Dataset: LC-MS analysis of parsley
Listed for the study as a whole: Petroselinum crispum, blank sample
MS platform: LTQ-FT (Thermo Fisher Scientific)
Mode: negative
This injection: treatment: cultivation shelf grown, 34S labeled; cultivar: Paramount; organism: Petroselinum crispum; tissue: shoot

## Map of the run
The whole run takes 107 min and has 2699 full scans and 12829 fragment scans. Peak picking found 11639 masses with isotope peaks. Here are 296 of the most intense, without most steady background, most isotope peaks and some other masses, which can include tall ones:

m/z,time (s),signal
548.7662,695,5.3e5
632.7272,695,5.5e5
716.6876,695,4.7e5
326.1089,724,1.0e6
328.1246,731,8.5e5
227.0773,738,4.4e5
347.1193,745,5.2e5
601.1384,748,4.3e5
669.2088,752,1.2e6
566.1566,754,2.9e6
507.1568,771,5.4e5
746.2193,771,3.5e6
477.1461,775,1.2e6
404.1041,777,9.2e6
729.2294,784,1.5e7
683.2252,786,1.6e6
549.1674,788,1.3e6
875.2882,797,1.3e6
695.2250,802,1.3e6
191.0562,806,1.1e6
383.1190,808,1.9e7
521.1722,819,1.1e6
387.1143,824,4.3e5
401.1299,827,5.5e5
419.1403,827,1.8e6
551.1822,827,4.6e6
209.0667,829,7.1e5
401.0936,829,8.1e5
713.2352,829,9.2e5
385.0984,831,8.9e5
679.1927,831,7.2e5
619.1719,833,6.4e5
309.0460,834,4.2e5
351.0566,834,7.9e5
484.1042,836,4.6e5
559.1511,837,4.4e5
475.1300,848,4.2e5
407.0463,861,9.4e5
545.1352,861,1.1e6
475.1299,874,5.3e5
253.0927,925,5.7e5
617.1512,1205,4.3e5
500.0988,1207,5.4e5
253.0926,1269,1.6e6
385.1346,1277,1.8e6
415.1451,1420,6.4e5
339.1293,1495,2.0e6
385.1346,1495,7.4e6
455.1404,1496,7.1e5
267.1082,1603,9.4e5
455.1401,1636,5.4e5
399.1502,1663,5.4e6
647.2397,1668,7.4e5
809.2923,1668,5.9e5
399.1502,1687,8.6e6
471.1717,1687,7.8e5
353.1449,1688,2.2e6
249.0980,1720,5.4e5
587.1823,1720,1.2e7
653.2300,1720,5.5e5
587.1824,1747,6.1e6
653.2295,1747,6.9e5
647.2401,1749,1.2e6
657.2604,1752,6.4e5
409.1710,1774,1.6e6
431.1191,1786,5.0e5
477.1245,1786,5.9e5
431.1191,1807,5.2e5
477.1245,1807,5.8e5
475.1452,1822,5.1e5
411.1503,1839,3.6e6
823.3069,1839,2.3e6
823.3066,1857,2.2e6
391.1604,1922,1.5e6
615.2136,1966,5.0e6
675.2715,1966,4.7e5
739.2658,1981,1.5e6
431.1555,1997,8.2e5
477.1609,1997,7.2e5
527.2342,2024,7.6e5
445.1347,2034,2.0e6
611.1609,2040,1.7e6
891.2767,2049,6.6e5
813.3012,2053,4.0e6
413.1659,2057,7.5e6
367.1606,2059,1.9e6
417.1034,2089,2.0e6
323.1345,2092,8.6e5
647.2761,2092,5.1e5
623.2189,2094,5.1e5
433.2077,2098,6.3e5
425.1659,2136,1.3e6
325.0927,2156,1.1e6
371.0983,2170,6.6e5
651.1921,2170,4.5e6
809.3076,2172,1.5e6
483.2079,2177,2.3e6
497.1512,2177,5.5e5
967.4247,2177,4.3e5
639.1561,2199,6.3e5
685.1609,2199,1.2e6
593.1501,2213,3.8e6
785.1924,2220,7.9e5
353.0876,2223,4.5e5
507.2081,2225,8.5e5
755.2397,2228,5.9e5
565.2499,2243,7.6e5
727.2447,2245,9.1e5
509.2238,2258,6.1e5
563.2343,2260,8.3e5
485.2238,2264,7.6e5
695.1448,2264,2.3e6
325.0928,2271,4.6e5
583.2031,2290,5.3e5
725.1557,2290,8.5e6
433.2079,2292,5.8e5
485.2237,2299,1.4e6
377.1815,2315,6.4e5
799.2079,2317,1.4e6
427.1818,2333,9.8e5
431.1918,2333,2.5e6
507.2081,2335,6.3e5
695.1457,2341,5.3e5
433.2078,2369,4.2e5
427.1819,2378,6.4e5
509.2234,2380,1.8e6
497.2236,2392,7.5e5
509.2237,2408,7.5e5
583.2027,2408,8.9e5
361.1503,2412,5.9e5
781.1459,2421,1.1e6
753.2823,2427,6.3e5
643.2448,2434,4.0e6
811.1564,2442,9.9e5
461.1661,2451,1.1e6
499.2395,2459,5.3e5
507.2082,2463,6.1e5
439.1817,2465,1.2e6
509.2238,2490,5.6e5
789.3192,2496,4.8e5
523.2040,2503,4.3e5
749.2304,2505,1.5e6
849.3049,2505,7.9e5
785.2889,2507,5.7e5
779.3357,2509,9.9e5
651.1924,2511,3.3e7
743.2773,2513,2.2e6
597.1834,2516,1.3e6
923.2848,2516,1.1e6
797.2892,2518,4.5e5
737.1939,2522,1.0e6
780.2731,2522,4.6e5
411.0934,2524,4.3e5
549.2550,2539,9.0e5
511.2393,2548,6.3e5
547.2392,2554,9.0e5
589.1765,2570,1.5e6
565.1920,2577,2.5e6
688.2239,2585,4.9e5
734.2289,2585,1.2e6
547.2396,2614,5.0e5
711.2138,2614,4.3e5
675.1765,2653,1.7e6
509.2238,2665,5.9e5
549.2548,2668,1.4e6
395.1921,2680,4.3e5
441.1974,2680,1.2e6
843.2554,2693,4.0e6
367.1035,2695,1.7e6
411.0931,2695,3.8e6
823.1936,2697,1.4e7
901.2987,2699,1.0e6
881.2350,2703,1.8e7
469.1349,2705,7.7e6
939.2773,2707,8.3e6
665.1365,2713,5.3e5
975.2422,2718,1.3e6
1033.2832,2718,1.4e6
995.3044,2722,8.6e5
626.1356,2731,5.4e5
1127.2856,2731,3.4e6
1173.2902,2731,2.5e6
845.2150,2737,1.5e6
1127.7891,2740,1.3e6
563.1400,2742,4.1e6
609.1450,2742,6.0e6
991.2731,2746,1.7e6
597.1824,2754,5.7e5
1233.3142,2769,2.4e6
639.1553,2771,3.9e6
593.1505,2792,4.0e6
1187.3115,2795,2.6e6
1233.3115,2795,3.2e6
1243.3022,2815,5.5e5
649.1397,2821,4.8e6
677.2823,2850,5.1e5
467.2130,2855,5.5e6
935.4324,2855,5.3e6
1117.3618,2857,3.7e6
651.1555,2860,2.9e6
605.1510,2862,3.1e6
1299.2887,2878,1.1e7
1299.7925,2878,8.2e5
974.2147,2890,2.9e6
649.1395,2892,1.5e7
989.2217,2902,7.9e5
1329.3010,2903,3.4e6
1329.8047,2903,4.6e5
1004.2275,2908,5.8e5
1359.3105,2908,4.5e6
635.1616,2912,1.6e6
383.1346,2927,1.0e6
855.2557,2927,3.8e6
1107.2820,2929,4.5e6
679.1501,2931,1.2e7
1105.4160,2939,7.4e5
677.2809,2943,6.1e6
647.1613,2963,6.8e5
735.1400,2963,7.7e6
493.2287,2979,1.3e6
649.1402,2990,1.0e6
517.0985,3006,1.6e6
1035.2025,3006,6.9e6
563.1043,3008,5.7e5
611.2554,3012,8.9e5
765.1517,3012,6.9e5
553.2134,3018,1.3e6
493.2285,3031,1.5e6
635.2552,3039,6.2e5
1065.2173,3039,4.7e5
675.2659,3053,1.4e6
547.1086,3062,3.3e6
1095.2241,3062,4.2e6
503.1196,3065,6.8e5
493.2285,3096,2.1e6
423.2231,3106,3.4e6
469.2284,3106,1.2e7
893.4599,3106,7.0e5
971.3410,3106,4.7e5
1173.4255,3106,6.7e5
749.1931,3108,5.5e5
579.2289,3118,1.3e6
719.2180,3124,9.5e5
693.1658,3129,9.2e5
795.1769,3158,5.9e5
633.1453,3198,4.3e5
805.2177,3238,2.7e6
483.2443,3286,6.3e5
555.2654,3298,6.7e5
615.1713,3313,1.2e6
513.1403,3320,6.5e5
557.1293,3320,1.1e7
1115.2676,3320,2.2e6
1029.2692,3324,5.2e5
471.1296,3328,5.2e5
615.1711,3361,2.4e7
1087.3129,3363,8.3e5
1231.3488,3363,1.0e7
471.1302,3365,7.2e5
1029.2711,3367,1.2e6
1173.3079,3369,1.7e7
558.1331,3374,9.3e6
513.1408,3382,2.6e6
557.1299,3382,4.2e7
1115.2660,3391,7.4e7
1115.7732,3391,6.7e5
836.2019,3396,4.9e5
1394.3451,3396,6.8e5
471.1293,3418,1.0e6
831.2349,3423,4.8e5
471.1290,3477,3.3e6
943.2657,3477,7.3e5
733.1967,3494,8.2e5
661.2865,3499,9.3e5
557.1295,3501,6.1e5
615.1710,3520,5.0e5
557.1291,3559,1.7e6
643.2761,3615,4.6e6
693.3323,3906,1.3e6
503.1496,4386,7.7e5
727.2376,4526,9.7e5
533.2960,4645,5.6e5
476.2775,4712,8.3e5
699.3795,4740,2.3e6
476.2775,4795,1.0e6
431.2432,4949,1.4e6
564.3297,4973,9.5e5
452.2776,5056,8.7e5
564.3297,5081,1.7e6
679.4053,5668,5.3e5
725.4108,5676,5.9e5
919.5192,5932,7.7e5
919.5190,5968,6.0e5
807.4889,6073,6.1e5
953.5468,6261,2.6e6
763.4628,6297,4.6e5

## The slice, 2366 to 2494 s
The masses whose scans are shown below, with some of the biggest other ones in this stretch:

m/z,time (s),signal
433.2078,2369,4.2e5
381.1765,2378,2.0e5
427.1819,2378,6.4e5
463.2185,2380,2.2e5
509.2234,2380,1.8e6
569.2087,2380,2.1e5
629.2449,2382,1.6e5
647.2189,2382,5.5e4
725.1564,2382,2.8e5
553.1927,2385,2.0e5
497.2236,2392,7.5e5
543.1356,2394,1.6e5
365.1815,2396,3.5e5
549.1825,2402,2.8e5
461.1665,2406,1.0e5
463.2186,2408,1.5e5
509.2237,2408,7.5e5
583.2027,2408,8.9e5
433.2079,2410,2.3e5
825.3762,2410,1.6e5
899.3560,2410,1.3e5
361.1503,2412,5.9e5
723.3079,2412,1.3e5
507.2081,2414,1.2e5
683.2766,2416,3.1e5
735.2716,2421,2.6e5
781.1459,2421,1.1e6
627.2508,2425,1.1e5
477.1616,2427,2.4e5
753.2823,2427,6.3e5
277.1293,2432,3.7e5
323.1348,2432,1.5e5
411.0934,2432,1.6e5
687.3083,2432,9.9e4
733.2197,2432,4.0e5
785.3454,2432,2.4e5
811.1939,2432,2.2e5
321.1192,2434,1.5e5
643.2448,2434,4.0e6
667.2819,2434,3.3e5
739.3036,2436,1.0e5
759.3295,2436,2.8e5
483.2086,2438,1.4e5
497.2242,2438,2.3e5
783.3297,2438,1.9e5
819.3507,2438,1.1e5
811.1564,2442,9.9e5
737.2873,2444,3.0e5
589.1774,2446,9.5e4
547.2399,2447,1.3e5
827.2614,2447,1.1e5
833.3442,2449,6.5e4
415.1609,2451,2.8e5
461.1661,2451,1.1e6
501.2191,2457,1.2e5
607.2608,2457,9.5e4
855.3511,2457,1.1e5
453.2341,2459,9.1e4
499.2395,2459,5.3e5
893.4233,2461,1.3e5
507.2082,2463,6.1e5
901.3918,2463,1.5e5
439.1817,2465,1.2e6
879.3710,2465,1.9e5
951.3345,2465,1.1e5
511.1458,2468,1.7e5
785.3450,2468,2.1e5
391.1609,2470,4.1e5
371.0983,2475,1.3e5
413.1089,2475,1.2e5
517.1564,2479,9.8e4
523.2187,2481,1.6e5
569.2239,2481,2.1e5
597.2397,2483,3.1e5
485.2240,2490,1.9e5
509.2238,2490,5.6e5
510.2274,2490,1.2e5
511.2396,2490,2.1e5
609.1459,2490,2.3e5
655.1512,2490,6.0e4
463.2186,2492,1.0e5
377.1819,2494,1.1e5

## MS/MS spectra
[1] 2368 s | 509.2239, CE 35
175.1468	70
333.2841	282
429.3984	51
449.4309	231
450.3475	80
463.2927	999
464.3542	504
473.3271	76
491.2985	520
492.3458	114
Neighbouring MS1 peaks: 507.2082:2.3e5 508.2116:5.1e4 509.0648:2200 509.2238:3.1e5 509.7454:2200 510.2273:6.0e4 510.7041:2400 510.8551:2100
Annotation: Tentative composition C22H37O13-. Some main peaks are unassigned, so the spectrum may be mixed.

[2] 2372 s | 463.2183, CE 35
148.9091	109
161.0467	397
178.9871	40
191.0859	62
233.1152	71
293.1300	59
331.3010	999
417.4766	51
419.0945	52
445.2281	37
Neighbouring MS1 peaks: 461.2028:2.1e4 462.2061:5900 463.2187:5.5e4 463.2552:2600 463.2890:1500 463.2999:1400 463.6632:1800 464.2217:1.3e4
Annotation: Tentative composition C21H35O11-. Some main peaks are unassigned, so the spectrum may be mixed.

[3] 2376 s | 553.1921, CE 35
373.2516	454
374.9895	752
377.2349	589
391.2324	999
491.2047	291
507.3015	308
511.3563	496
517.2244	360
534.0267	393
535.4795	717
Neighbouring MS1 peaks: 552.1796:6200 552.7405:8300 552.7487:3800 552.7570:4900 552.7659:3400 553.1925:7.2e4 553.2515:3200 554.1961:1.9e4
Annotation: Tentative composition C26H33O13-. This scan alone may not settle the call. Some main peaks are unassigned, so the spectrum may be mixed.

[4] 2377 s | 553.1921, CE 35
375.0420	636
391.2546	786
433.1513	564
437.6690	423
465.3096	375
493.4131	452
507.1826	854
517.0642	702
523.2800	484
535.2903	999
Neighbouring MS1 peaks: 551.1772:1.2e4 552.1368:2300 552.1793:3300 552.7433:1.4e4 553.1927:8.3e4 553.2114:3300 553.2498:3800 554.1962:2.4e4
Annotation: Tentative composition C26H33O13-. Some main peaks are unassigned, so the spectrum may be mixed.

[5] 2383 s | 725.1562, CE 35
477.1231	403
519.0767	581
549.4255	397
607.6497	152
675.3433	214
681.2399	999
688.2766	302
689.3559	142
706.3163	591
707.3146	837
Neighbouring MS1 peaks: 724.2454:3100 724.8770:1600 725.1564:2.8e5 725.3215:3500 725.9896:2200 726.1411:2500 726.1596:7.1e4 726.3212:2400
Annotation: Tentative composition C31H33O20-. This scan alone may not settle the call. Some main peaks are unassigned, so the spectrum may be mixed.

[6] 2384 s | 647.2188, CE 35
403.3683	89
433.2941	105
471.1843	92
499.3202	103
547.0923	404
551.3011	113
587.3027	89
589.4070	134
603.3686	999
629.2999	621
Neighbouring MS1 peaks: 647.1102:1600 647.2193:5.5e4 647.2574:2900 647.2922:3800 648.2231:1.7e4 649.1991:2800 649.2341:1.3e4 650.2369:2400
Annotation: Tentative composition C28H39O17-. Some main peaks are unassigned, so the spectrum may be mixed.

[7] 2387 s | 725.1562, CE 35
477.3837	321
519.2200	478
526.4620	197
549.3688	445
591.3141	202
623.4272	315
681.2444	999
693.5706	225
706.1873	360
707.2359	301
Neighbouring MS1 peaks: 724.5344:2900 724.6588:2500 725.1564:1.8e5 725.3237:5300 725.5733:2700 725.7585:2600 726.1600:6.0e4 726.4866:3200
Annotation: Tentative composition C31H33O20-. This scan alone may not settle the call. Some main peaks are unassigned, so the spectrum may be mixed.

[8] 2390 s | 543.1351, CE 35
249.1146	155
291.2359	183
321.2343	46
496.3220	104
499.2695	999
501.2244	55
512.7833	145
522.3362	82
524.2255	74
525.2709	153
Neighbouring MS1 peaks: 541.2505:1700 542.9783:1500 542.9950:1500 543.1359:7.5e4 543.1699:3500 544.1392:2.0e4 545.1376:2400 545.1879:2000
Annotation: Tentative composition C23H27O15-. Some main peaks are unassigned, so the spectrum may be mixed.

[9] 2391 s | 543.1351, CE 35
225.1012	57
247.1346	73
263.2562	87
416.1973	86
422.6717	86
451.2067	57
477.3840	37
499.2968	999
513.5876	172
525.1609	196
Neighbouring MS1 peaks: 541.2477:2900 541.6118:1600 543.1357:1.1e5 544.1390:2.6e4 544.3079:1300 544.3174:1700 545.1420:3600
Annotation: Tentative composition C23H27O15-. Some main peaks are unassigned, so the spectrum may be mixed.

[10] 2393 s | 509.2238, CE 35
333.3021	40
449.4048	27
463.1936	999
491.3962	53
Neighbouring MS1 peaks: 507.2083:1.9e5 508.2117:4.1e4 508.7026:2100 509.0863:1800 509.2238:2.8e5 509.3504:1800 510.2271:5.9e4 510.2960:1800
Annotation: Ranked ion formulas (unconfirmed): C35H29N2O2-, score 0.37. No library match.

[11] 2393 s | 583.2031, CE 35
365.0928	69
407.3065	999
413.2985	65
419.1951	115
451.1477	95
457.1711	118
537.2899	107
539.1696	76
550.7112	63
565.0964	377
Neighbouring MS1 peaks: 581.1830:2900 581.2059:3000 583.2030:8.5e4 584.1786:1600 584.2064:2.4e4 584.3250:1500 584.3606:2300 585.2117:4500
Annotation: Tentative composition C27H35O14-. Some main peaks are unassigned, so the spectrum may be mixed.

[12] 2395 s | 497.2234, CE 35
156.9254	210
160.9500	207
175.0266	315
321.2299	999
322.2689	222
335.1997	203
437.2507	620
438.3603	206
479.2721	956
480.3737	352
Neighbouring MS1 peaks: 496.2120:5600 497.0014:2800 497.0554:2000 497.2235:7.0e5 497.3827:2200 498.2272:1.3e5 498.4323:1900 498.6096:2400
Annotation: Tentative composition C21H37O13-. Some main peaks are unassigned, so the spectrum may be mixed.

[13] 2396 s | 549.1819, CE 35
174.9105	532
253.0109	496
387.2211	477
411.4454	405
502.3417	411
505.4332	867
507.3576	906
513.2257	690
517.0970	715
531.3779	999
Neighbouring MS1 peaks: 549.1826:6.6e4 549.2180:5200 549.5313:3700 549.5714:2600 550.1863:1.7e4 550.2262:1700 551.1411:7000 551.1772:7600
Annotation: Tentative composition C23H33O15-. This scan alone may not settle the call. Some main peaks are unassigned, so the spectrum may be mixed.

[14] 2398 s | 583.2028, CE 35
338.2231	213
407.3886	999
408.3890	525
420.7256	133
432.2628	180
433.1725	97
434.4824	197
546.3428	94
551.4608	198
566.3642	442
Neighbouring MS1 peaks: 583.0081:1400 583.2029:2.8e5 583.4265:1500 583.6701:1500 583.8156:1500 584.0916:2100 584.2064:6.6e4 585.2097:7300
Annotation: Tentative composition C27H35O14-. Some main peaks are unassigned, so the spectrum may be mixed.

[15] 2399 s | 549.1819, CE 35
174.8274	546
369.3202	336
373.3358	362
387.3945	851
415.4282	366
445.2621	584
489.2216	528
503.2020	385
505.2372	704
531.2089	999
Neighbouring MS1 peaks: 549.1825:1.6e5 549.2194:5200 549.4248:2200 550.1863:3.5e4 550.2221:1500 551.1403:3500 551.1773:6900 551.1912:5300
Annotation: Tentative composition C23H33O15-. This scan alone may not settle the call. Some main peaks are unassigned, so the spectrum may be mixed.

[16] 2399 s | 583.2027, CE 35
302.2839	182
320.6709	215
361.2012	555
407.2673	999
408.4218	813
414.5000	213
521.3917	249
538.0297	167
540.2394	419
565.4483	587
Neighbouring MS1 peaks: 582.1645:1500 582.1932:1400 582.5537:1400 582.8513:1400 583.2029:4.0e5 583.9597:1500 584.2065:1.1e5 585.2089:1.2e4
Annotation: Tentative composition C27H35O14-. Some main peaks are unassigned, so the spectrum may be mixed.

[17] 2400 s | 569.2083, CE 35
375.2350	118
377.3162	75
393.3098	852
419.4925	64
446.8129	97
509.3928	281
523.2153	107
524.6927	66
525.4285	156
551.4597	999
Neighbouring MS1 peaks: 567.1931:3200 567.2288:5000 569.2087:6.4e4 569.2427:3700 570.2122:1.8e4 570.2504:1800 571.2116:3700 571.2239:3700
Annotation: Tentative composition C23H37O16-. Another ion of the same compound would help confirm this. Some main peaks are unassigned, so the spectrum may be mixed.

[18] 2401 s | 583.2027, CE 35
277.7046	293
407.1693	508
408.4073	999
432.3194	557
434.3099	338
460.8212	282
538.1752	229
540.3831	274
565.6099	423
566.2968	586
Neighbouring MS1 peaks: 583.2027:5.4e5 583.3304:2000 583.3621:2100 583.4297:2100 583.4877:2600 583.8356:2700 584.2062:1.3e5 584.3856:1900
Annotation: Tentative composition C27H35O14-. Some main peaks are unassigned, so the spectrum may be mixed.

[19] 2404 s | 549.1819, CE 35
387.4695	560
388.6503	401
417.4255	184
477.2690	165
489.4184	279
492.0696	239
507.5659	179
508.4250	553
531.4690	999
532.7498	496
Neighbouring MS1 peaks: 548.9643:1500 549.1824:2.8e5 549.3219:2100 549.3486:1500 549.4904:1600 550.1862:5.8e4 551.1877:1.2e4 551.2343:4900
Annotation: Tentative composition C23H33O15-. This scan alone may not settle the call. Some main peaks are unassigned, so the spectrum may be mixed.

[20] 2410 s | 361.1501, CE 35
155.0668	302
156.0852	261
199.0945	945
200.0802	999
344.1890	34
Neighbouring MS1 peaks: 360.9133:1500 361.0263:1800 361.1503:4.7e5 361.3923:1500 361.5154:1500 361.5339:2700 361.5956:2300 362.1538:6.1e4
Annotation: Tentative composition C16H25O9-. This scan alone may not settle the call. Some main peaks are unassigned, so the spectrum may be mixed.

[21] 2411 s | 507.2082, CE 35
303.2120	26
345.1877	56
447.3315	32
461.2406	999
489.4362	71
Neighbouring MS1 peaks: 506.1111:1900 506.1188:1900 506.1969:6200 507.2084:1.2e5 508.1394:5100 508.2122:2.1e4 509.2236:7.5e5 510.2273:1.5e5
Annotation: Tentative composition C22H35O13-. This scan alone may not settle the call. Some main peaks are unassigned, so the spectrum may be mixed.

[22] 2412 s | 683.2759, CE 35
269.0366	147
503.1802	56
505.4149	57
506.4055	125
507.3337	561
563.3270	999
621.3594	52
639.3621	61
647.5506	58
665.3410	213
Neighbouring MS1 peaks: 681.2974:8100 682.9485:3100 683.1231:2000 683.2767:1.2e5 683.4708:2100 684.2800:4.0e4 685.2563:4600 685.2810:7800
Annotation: Ranked ion formulas (unconfirmed): C30H51O13S2-, score 0.16. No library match.

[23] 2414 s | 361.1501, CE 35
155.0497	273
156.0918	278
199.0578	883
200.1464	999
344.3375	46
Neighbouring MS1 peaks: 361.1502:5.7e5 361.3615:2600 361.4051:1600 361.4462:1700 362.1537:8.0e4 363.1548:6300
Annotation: Tentative composition C16H25O9-. This scan alone may not settle the call. Some main peaks are unassigned, so the spectrum may be mixed.

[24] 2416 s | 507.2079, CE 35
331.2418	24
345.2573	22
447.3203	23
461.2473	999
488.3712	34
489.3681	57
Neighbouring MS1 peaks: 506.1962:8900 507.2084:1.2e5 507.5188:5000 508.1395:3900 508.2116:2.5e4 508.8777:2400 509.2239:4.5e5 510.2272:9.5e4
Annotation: Tentative composition C22H35O13-. This scan alone may not settle the call. Some main peaks are unassigned, so the spectrum may be mixed.

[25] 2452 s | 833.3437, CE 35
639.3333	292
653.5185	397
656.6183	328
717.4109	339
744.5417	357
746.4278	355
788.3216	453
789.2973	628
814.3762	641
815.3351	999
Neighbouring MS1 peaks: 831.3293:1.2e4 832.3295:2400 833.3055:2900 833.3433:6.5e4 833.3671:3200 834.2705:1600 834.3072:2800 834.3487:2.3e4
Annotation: Precursor loses H2O to 815.3351, CH3NO to 788.3216. No formula scored well. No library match.

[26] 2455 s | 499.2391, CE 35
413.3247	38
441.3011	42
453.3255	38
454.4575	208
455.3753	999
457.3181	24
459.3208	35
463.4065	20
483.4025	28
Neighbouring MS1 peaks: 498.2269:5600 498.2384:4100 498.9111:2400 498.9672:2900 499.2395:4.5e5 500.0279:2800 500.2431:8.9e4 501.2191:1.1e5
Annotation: Tentative composition C21H39O13-. Another ion of the same compound would help confirm this. Some main peaks are unassigned, so the spectrum may be mixed.

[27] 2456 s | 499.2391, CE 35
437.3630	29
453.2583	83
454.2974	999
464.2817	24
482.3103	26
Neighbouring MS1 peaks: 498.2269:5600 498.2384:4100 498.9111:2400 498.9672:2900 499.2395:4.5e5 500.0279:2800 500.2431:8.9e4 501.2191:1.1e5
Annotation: Tentative composition C21H39O13-. Another ion of the same compound would help confirm this. Some main peaks are unassigned, so the spectrum may be mixed.

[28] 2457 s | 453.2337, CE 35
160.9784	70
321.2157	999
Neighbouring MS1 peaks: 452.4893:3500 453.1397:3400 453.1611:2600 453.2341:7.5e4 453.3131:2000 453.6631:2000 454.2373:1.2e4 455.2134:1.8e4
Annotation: Tentative composition C20H37O11-. This scan alone may not settle the call.

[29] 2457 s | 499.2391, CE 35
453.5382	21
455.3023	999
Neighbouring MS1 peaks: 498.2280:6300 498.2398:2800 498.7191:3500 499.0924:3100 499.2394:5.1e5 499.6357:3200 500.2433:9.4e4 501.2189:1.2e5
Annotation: Tentative composition C21H39O13-. Another ion of the same compound would help confirm this. Some main peaks are unassigned, so the spectrum may be mixed.

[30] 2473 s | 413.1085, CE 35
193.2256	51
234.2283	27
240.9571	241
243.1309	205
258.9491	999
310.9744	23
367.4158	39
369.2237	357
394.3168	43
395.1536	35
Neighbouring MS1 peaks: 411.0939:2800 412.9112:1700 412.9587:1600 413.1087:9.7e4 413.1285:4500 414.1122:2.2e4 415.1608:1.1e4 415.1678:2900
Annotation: Tentative composition C18H21O11-. This scan alone may not settle the call. Some main peaks are unassigned, so the spectrum may be mixed.

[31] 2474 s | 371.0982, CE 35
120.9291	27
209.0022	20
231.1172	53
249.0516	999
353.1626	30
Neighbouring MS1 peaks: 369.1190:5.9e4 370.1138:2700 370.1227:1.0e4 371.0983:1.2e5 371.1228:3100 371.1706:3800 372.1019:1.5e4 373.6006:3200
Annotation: Tentative composition C16H19O10-. This scan alone may not settle the call. Some main peaks are unassigned, so the spectrum may be mixed.

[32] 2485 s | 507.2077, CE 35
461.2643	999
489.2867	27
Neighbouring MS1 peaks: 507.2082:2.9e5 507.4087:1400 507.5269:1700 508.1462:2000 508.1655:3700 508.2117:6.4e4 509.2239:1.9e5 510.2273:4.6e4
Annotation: Tentative composition C22H35O13-. This scan alone may not settle the call. Some main peaks are unassigned, so the spectrum may be mixed.

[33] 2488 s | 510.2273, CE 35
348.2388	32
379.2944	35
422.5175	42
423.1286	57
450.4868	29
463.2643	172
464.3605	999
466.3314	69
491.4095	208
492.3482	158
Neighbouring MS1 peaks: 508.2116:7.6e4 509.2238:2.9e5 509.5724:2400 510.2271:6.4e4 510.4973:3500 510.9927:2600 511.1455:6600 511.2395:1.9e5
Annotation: Tentative composition C22H37O13-. The selected precursor is its M+1 isotope peak.

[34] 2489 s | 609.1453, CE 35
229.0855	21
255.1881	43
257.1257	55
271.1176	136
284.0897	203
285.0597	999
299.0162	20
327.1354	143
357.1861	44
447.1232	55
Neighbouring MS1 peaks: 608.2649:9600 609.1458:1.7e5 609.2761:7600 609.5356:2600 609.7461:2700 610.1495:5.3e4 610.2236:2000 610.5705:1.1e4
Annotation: Tentative composition C27H29O16-. Another ion of the same compound would help confirm this.

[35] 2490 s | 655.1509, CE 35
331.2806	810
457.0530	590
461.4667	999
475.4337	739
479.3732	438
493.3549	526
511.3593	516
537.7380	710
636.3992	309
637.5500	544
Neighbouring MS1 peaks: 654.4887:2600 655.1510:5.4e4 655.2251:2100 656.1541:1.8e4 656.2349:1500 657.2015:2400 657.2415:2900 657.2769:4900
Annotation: Tentative composition C28H31O18-. Some main peaks are unassigned, so the spectrum may be mixed.

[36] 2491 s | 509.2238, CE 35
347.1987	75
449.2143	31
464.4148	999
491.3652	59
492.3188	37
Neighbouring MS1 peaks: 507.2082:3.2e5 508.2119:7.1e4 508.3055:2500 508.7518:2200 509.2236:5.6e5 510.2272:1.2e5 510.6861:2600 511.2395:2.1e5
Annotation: Composition C22H37O13-; not identified further. This scan alone may not settle the call. Some main peaks are unassigned, so the spectrum may be mixed.

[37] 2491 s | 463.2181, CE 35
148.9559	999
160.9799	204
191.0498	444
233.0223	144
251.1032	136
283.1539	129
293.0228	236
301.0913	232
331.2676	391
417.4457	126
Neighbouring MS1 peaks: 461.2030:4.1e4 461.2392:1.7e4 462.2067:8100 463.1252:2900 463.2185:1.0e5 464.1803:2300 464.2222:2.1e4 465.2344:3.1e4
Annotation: Tentative composition C21H35O11-. Some main peaks are unassigned, so the spectrum may be mixed.

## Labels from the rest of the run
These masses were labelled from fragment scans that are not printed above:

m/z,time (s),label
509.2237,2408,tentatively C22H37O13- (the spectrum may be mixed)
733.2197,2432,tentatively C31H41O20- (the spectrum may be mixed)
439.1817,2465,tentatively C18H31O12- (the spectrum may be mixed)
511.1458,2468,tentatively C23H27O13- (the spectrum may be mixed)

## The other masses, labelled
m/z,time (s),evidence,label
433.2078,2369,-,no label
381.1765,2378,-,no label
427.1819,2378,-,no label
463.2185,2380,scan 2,tentatively C21H35O11- (the spectrum may be mixed)
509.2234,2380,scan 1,tentatively C22H37O13- (the spectrum may be mixed)
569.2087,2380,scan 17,tentatively C23H37O16- (the spectrum may be mixed)
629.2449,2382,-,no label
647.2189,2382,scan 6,tentatively C28H39O17- (the spectrum may be mixed)
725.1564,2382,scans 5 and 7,tentatively C31H33O20- (the spectrum may be mixed)
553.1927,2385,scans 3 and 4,tentatively C26H33O13- (the spectrum may be mixed)
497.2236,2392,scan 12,tentatively C21H37O13- (the spectrum may be mixed)
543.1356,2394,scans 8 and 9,tentatively C23H27O15- (the spectrum may be mixed)
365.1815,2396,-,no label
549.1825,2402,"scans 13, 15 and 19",tentatively C23H33O15- (the spectrum may be mixed)
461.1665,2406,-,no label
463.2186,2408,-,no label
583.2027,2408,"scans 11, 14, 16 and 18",tentatively C27H35O14- (the spectrum may be mixed)
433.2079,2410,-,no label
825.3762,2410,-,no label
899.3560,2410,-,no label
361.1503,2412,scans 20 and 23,tentatively C16H25O9- (the spectrum may be mixed)
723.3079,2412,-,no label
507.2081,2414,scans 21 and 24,tentatively C22H35O13- (the spectrum may be mixed)
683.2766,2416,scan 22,no label
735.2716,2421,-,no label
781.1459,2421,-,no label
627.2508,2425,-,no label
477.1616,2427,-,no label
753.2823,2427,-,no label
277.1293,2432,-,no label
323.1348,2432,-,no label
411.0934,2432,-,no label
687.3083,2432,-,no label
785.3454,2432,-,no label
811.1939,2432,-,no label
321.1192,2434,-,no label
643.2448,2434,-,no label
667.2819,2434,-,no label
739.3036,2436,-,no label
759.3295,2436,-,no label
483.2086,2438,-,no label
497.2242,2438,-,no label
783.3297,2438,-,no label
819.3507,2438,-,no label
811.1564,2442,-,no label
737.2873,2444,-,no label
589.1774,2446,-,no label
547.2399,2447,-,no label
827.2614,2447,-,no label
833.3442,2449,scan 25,no label
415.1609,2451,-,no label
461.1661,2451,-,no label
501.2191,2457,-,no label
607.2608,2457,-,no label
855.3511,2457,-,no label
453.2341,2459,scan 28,tentatively C20H37O11-
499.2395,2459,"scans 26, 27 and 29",tentatively C21H39O13- (the spectrum may be mixed)
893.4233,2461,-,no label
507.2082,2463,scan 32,tentatively C22H35O13- (the spectrum may be mixed)
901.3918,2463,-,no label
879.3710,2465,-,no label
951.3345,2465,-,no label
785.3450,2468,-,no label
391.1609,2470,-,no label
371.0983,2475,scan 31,tentatively C16H19O10- (the spectrum may be mixed)
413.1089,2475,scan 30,tentatively C18H21O11- (the spectrum may be mixed)
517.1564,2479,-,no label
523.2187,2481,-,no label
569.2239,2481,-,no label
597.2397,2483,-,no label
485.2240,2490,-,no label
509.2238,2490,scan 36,probably C22H37O13- (the spectrum may be mixed)
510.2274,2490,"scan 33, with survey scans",probably an isotope peak of 509.2238
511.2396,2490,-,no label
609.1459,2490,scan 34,tentatively C27H29O16-
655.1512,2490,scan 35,tentatively C28H31O18- (the spectrum may be mixed)
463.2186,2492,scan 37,tentatively C21H35O11- (the spectrum may be mixed)
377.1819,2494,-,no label